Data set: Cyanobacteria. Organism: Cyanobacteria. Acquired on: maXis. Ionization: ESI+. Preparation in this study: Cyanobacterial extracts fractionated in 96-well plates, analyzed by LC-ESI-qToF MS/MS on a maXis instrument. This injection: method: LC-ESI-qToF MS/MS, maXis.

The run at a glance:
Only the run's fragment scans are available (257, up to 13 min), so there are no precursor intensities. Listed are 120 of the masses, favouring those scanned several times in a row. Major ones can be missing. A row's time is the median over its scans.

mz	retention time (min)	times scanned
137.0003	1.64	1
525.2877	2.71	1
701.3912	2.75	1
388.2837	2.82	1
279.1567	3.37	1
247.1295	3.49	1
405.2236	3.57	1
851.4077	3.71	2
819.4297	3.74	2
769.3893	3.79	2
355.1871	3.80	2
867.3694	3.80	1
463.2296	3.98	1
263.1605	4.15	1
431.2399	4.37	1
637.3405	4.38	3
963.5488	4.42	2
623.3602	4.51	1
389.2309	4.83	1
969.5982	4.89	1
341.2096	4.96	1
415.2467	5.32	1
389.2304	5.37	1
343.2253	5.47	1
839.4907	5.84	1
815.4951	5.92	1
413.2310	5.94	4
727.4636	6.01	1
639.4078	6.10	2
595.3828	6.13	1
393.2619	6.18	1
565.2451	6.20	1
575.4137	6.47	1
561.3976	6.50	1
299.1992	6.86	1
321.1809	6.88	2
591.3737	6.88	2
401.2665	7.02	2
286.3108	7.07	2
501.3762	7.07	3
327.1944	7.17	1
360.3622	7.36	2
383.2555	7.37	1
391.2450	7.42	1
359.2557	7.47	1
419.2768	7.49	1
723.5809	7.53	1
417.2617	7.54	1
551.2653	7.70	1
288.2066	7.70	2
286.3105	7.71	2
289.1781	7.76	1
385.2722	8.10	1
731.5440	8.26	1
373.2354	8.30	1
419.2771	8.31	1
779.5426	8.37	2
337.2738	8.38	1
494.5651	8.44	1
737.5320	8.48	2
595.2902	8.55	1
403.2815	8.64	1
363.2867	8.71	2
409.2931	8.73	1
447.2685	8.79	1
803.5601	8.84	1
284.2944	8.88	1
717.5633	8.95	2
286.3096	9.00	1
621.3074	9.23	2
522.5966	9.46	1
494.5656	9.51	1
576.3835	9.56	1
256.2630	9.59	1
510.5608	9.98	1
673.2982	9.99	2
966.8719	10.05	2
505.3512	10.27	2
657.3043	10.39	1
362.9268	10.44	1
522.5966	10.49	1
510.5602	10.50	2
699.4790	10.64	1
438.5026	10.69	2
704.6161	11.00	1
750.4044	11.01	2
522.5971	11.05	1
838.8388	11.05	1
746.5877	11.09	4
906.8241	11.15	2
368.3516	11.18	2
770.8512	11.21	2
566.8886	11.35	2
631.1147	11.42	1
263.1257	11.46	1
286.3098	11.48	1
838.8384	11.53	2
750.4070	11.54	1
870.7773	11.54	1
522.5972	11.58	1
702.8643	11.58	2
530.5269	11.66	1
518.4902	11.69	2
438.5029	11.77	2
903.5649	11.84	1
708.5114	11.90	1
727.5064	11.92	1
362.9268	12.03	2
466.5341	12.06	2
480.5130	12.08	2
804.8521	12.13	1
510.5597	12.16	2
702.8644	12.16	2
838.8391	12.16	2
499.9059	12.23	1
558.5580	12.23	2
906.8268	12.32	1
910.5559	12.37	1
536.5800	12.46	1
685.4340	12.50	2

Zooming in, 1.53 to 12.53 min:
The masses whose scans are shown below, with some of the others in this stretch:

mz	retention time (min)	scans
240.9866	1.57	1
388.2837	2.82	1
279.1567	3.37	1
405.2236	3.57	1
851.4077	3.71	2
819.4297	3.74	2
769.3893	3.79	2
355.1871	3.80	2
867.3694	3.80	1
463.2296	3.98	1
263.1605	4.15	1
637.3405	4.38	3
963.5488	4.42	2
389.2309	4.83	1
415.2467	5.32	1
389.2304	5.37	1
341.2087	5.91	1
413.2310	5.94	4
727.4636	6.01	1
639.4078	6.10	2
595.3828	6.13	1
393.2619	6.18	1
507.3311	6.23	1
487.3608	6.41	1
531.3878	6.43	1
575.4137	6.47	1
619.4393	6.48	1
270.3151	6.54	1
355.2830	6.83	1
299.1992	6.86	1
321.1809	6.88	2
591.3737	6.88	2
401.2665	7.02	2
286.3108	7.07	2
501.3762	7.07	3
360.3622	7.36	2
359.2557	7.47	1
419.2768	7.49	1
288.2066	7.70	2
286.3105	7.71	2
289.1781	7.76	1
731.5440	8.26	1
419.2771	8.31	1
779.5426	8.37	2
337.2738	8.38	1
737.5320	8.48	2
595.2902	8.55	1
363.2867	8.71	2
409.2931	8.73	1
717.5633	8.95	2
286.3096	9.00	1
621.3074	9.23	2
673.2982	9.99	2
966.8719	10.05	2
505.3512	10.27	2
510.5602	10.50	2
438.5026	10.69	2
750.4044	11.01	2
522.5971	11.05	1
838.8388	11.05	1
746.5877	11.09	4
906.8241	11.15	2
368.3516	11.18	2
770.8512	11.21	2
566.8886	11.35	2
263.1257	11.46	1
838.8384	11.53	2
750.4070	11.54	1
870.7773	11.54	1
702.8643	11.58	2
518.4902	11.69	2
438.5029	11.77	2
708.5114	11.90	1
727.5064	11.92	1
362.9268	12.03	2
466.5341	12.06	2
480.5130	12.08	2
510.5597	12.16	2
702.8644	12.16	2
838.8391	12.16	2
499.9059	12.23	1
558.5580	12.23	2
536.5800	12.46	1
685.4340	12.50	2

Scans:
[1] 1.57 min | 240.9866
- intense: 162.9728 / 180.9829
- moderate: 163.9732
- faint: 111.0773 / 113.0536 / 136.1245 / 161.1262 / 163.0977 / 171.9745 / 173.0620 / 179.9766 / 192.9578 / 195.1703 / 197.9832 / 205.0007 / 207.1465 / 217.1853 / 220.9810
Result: Reads as inorganic or metal-containing ion. This scan alone may not settle the call.

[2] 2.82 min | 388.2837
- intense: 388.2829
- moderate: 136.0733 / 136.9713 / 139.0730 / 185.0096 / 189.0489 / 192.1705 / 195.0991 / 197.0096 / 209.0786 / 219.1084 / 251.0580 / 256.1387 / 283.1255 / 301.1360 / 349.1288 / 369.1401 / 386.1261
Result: Best ion formula, uncertain: C24H38NO3+. This scan alone may not settle the call. Some main peaks are unassigned, so the spectrum may be mixed.

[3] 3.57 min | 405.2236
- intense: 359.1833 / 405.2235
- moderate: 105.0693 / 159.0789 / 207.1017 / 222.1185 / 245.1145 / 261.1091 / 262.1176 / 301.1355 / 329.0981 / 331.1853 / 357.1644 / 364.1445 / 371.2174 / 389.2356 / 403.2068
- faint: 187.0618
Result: [M+Na]+ of C21H34O6; best candidate, uncertain: Dimoxaprost, CCOCC(C)(C)C(O)C=CC1C(O)CC(=O)C1CC=CCCCC(=O)O.
Assigned peaks: m/z 405.2235 C21H34NaO6+ precursor; m/z 359.1833 C19H28NaO5+ loss of C2H6O; m/z 331.1853 C18H28NaO4+ loss of C3H6O2; m/z 261.1091 C13H18NaO4+; m/z 245.1145 C13H18NaO3+; m/z 207.1017 C12H15O3+; m/z 187.0618 C8H11O5+
Ranked candidates for C21H34O6 [M+Na]+: Dimoxaprost, CCOCC(C)(C)C(O)C=CC1C(O)CC(=O)C1CC=CCCCC(=O)O: 0.68; something else: 0.32

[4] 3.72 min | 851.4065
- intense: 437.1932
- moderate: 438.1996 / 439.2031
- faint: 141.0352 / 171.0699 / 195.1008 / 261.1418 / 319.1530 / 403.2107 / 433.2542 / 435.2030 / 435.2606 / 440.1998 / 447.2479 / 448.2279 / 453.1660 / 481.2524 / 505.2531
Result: Best ion formula, uncertain: C48H60NaO12+. This scan alone may not settle the call.

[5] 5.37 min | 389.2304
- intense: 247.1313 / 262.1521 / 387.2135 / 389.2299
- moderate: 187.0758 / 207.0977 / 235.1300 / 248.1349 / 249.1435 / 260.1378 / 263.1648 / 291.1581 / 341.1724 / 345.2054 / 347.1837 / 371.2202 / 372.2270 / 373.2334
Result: Best ion formula, uncertain: C21H34NaO5+.
Assigned peaks: m/z 389.2299 C21H34NaO5+ precursor; m/z 371.2202 C21H32NaO4+ loss of H2O; m/z 347.1837 C18H28NaO5+ loss of C3H6; m/z 249.1435 C13H22NaO3+; m/z 207.0977 C10H16NaO3+; m/z 187.0758 C12H11O2+

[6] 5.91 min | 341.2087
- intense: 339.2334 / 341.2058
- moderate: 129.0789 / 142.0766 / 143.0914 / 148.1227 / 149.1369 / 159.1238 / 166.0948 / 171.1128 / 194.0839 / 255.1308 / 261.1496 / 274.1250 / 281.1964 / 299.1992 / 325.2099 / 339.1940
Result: Best ion formula, uncertain: C20H30NaO3+. Another ion of the same compound would help confirm this. Some main peaks are unassigned, so the spectrum may be mixed.

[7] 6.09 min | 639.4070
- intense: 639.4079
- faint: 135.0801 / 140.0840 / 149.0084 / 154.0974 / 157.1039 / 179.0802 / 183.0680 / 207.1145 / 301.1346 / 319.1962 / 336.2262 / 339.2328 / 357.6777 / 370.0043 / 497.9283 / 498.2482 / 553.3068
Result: Best ion formula, uncertain: C33H60NaO10+. Another ion of the same compound would help confirm this.

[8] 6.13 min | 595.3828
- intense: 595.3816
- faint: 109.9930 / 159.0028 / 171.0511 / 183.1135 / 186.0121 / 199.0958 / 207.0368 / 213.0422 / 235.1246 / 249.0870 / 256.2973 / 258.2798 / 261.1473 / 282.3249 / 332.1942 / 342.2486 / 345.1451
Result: Best ion formula, uncertain: C31H56NaO9+. Another ion of the same compound would help confirm this.

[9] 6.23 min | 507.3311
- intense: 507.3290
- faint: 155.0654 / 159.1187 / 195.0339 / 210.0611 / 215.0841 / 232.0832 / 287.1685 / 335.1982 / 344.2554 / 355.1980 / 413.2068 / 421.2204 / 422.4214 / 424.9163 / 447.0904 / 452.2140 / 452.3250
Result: Best ion formula, uncertain: C29H47O7+. This scan alone may not settle the call.

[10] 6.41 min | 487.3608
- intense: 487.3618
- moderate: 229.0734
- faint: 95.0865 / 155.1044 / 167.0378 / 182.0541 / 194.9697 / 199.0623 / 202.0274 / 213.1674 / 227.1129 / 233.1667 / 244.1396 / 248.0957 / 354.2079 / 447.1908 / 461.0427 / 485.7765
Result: Best ion formula, uncertain: C25H52NaO7+. Another ion of the same compound would help confirm this.

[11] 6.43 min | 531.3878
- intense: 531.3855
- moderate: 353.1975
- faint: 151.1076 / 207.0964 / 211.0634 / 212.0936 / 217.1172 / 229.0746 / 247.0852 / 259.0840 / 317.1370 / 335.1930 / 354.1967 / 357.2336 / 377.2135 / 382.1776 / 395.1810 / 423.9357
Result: Best ion formula, uncertain: C27H56NaO8+. Another ion of the same compound would help confirm this.

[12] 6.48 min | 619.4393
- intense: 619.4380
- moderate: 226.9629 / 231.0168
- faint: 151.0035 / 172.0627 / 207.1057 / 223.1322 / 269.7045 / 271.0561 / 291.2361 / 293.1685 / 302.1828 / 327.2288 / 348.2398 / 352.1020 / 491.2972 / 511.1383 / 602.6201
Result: The ion is C31H64NaO10+. Another ion of the same compound would help confirm this.

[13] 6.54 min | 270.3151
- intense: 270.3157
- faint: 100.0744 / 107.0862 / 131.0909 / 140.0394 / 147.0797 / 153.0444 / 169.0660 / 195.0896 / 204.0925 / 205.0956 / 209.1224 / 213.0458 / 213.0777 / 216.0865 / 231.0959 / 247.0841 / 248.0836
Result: Best ion formula, uncertain: C18H40N+.

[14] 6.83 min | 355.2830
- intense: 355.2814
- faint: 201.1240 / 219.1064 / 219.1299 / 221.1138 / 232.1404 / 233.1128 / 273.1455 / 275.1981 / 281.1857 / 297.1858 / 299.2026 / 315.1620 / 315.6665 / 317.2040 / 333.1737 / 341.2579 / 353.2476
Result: Best ion formula, uncertain: C19H40NaO4+. Another ion of the same compound would help confirm this.

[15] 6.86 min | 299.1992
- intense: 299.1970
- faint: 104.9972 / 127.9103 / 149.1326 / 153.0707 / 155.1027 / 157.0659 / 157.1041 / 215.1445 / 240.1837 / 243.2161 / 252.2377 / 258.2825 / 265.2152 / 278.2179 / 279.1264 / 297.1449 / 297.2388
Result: Best ion formula, uncertain: C18H28NaO2+. Another ion of the same compound would help confirm this.

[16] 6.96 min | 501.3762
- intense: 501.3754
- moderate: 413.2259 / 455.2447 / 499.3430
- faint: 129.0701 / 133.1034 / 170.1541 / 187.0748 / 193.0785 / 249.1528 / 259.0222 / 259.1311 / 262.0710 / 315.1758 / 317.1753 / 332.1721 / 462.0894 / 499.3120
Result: The ion is C26H54NaO7+. Another ion of the same compound would help confirm this.

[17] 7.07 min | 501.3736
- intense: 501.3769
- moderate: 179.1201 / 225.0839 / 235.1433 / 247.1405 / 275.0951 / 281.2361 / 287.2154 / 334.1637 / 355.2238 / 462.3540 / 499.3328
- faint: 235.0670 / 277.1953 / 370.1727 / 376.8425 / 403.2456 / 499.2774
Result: Best ion formula, uncertain: C26H54NaO7+. Another ion of the same compound would help confirm this.

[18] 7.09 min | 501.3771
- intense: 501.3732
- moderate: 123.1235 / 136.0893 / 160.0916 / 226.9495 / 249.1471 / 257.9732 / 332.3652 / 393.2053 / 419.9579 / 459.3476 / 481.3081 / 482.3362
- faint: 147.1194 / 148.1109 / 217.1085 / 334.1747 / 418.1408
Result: Best ion formula, uncertain: C26H54NaO7+. Another ion of the same compound would help confirm this.

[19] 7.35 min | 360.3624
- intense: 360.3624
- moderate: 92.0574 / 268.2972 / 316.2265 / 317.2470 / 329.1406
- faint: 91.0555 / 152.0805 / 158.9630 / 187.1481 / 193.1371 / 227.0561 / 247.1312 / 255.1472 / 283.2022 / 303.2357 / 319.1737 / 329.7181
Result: Tentatively Cetalkonium, CCCCCCCCCCCCCCCC[N+](C)(C)Cc1ccccc1 or a related isomer (C25H46N, [M]+).

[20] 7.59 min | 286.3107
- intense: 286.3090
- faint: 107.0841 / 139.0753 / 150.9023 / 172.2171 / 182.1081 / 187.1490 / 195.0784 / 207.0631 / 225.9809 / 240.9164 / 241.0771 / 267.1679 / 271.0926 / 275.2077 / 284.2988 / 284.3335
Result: Best ion formula, uncertain: C18H40NO+. This scan alone may not settle the call.

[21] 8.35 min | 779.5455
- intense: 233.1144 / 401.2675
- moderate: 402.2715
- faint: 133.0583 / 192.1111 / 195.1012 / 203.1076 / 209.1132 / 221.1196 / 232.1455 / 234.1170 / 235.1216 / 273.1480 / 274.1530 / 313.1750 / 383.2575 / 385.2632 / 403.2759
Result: Best ion formula, uncertain: C46H76NaO8+.
Assigned peaks: m/z 313.1750 C18H26NaO3+

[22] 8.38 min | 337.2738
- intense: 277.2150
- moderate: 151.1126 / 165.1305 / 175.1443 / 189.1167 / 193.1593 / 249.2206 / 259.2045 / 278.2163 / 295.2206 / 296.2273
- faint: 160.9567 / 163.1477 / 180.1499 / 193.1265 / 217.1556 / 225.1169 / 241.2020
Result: The ion is C21H37O3+.
Assigned peaks: m/z 277.2150 C18H29O2+ loss of C3H8O; m/z 259.2045 C18H27O+; m/z 249.2206 C17H29O+ loss of C4H8O2; m/z 193.1593 C13H21O+; m/z 163.1477 C12H19+; m/z 151.1126 C10H15O+

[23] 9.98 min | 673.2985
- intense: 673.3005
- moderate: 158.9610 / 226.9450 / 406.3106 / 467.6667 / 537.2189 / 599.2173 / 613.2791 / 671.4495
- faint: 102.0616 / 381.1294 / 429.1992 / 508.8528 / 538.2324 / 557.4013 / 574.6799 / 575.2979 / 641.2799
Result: C38H42N4NaO6+; most likely C38H42N4O6 as [M+Na]+. No structure assigned. This scan alone may not settle the call.
Assigned peaks: m/z 673.3005 C38H42N4NaO6+ precursor; m/z 641.2799 C37H38N4NaO5+ loss of CH4O; m/z 613.2791 C36H38N4NaO4+ loss of C2H4O2; m/z 599.2173 C35H32N2NaO6+ loss of C3H10N2

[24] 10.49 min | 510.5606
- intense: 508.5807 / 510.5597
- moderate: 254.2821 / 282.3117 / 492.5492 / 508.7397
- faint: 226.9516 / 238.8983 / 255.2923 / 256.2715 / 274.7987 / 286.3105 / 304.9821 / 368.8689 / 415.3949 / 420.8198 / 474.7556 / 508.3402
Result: Best ion formula, uncertain: C34H72NO+. This scan alone may not settle the call.

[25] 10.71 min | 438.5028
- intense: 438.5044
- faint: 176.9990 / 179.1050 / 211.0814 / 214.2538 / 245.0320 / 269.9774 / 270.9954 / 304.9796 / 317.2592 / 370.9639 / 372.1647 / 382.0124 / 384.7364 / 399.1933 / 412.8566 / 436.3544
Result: Best ion formula, uncertain: C30H64N+. This scan alone may not settle the call.

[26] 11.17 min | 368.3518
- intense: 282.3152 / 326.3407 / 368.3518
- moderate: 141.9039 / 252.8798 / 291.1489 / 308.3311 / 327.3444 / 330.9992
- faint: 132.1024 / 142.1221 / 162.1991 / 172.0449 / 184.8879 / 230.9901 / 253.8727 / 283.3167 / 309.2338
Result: Best ion formula, uncertain: C23H46NO2+.
Assigned peaks: m/z 368.3518 C23H46NO2+ precursor; m/z 326.3407 C21H44NO+ loss of C2H2O; m/z 308.3311 C21H42N+ loss of C2H4O2; m/z 282.3152 C19H40N+ loss of C4H6O2; m/z 142.1221 C8H16NO+; m/z 132.1024 C6H14NO2+

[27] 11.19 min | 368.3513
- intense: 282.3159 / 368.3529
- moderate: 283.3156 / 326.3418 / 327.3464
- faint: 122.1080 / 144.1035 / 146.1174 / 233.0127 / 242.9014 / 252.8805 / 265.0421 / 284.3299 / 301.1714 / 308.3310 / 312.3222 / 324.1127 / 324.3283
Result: The ion is C23H46NO2+.
Assigned peaks: m/z 368.3529 C23H46NO2+ precursor; m/z 326.3418 C21H44NO+ loss of C2H2O; m/z 324.3283 C21H42NO+ loss of C2H4O; m/z 312.3222 C20H42NO+ loss of C3H4O; m/z 308.3310 C21H42N+ loss of C2H4O2; m/z 284.3299 C19H42N+ loss of C4H4O2; m/z 282.3159 C19H40N+ loss of C4H6O2; m/z 146.1174 C7H16NO2+; m/z 144.1035 C7H14NO2+

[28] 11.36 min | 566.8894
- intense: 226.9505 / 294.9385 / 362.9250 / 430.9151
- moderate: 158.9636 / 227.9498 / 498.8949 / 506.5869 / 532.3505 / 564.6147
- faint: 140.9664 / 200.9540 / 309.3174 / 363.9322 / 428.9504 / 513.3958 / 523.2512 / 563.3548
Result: Reads as salt cluster ion.

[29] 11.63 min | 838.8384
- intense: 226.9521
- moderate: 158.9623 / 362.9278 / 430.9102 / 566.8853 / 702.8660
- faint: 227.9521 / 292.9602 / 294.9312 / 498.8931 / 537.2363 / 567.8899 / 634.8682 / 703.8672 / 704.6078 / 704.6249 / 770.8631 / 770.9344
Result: Reads as salt cluster ion.

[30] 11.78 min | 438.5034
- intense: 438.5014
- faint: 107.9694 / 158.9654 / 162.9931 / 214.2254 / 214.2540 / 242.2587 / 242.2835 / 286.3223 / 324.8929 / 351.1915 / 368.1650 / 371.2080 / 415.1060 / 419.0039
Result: Best ion formula, uncertain: C30H64N+.

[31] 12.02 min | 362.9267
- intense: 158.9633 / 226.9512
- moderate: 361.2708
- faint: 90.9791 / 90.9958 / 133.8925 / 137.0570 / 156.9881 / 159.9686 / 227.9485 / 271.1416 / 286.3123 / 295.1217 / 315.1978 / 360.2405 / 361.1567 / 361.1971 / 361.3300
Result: Reads as salt cluster ion.

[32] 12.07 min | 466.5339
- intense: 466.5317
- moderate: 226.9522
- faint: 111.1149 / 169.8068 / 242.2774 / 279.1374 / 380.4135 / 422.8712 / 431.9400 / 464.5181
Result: Best ion formula, uncertain: C32H68N+. This scan alone may not settle the call.

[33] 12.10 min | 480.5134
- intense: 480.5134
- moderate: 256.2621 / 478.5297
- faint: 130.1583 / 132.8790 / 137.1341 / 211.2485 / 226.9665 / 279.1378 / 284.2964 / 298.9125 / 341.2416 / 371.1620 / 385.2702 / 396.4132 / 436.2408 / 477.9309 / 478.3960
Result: Best ion formula, uncertain: C32H66NO+.

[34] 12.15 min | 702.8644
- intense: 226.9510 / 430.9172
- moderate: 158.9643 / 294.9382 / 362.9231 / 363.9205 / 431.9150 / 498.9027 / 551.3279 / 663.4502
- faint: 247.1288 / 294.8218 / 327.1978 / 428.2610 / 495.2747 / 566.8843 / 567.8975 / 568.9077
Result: Reads as salt cluster ion.

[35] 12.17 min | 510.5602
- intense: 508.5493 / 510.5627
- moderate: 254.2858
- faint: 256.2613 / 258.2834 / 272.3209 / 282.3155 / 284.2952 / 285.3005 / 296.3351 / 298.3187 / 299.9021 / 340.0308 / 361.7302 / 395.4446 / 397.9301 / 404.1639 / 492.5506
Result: The ion is C34H72NO+.

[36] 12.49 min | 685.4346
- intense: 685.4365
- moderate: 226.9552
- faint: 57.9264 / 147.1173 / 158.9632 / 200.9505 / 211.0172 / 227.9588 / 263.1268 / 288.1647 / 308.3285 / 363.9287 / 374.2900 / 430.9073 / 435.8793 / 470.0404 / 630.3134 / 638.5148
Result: Best ion formula, uncertain: C42H63NaO4P+. Another ion of the same compound would help confirm this.

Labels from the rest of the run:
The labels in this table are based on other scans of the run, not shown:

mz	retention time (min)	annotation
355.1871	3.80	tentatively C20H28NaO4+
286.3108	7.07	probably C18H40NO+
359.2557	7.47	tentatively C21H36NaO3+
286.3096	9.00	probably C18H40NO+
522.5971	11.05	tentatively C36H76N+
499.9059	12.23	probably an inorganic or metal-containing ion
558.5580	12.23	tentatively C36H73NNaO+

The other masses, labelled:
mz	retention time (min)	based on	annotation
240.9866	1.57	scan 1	probably an inorganic or metal-containing ion
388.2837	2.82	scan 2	tentatively C24H38NO3+ (the spectrum may be mixed)
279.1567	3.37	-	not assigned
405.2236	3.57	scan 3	tentatively Dimoxaprost, C21H34O6 [M+Na]+
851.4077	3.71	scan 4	tentatively C48H60NaO12+
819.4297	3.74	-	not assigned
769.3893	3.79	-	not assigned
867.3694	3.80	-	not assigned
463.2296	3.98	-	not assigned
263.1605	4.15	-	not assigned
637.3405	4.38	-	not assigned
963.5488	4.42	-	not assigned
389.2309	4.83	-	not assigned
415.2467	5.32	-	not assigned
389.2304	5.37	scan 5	tentatively C21H34NaO5+
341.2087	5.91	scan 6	tentatively C20H30NaO3+ (the spectrum may be mixed)
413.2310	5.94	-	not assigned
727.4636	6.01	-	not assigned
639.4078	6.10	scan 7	tentatively C33H60NaO10+
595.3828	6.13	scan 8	tentatively C31H56NaO9+
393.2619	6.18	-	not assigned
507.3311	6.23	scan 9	tentatively C29H47O7+
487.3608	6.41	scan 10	tentatively C25H52NaO7+
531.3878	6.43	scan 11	tentatively C27H56NaO8+
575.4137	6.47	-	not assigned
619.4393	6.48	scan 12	probably C31H64NaO10+
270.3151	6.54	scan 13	tentatively C18H40N+
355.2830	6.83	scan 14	tentatively C19H40NaO4+
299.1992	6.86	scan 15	tentatively C18H28NaO2+
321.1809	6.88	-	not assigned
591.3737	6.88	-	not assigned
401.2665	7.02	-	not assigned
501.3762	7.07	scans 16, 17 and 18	probably C26H54NaO7+
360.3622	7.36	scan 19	tentatively Cetalkonium or an isomer, C25H46N [M]+, usually a lab contaminant
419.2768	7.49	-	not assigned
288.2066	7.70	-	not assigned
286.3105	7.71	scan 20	tentatively C18H40NO+
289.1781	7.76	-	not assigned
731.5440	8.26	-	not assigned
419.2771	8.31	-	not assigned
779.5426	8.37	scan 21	tentatively C46H76NaO8+
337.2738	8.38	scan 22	C21H37O3+
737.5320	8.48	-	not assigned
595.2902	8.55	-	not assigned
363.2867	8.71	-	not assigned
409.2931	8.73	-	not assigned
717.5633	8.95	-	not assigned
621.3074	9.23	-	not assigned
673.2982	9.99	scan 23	probably C38H42N4O6 [M+Na]+
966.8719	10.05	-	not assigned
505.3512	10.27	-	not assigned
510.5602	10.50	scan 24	tentatively C34H72NO+
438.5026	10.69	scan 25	tentatively C30H64N+
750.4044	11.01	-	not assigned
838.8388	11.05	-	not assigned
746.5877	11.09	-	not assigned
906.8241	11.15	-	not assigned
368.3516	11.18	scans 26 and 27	tentatively C23H46NO2+
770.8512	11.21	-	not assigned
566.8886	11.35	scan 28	probably a salt cluster ion
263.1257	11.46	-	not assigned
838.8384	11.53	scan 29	probably a salt cluster ion
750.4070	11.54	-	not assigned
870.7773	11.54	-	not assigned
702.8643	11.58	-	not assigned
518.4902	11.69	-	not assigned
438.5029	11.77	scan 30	tentatively C30H64N+
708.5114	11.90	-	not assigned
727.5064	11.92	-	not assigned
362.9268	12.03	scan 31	probably a salt cluster ion
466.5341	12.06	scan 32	tentatively C32H68N+
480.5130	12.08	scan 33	tentatively C32H66NO+
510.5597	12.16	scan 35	probably C34H72NO+
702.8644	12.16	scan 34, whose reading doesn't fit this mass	not assigned
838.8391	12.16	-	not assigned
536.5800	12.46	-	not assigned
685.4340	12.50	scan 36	tentatively C42H63NaO4P+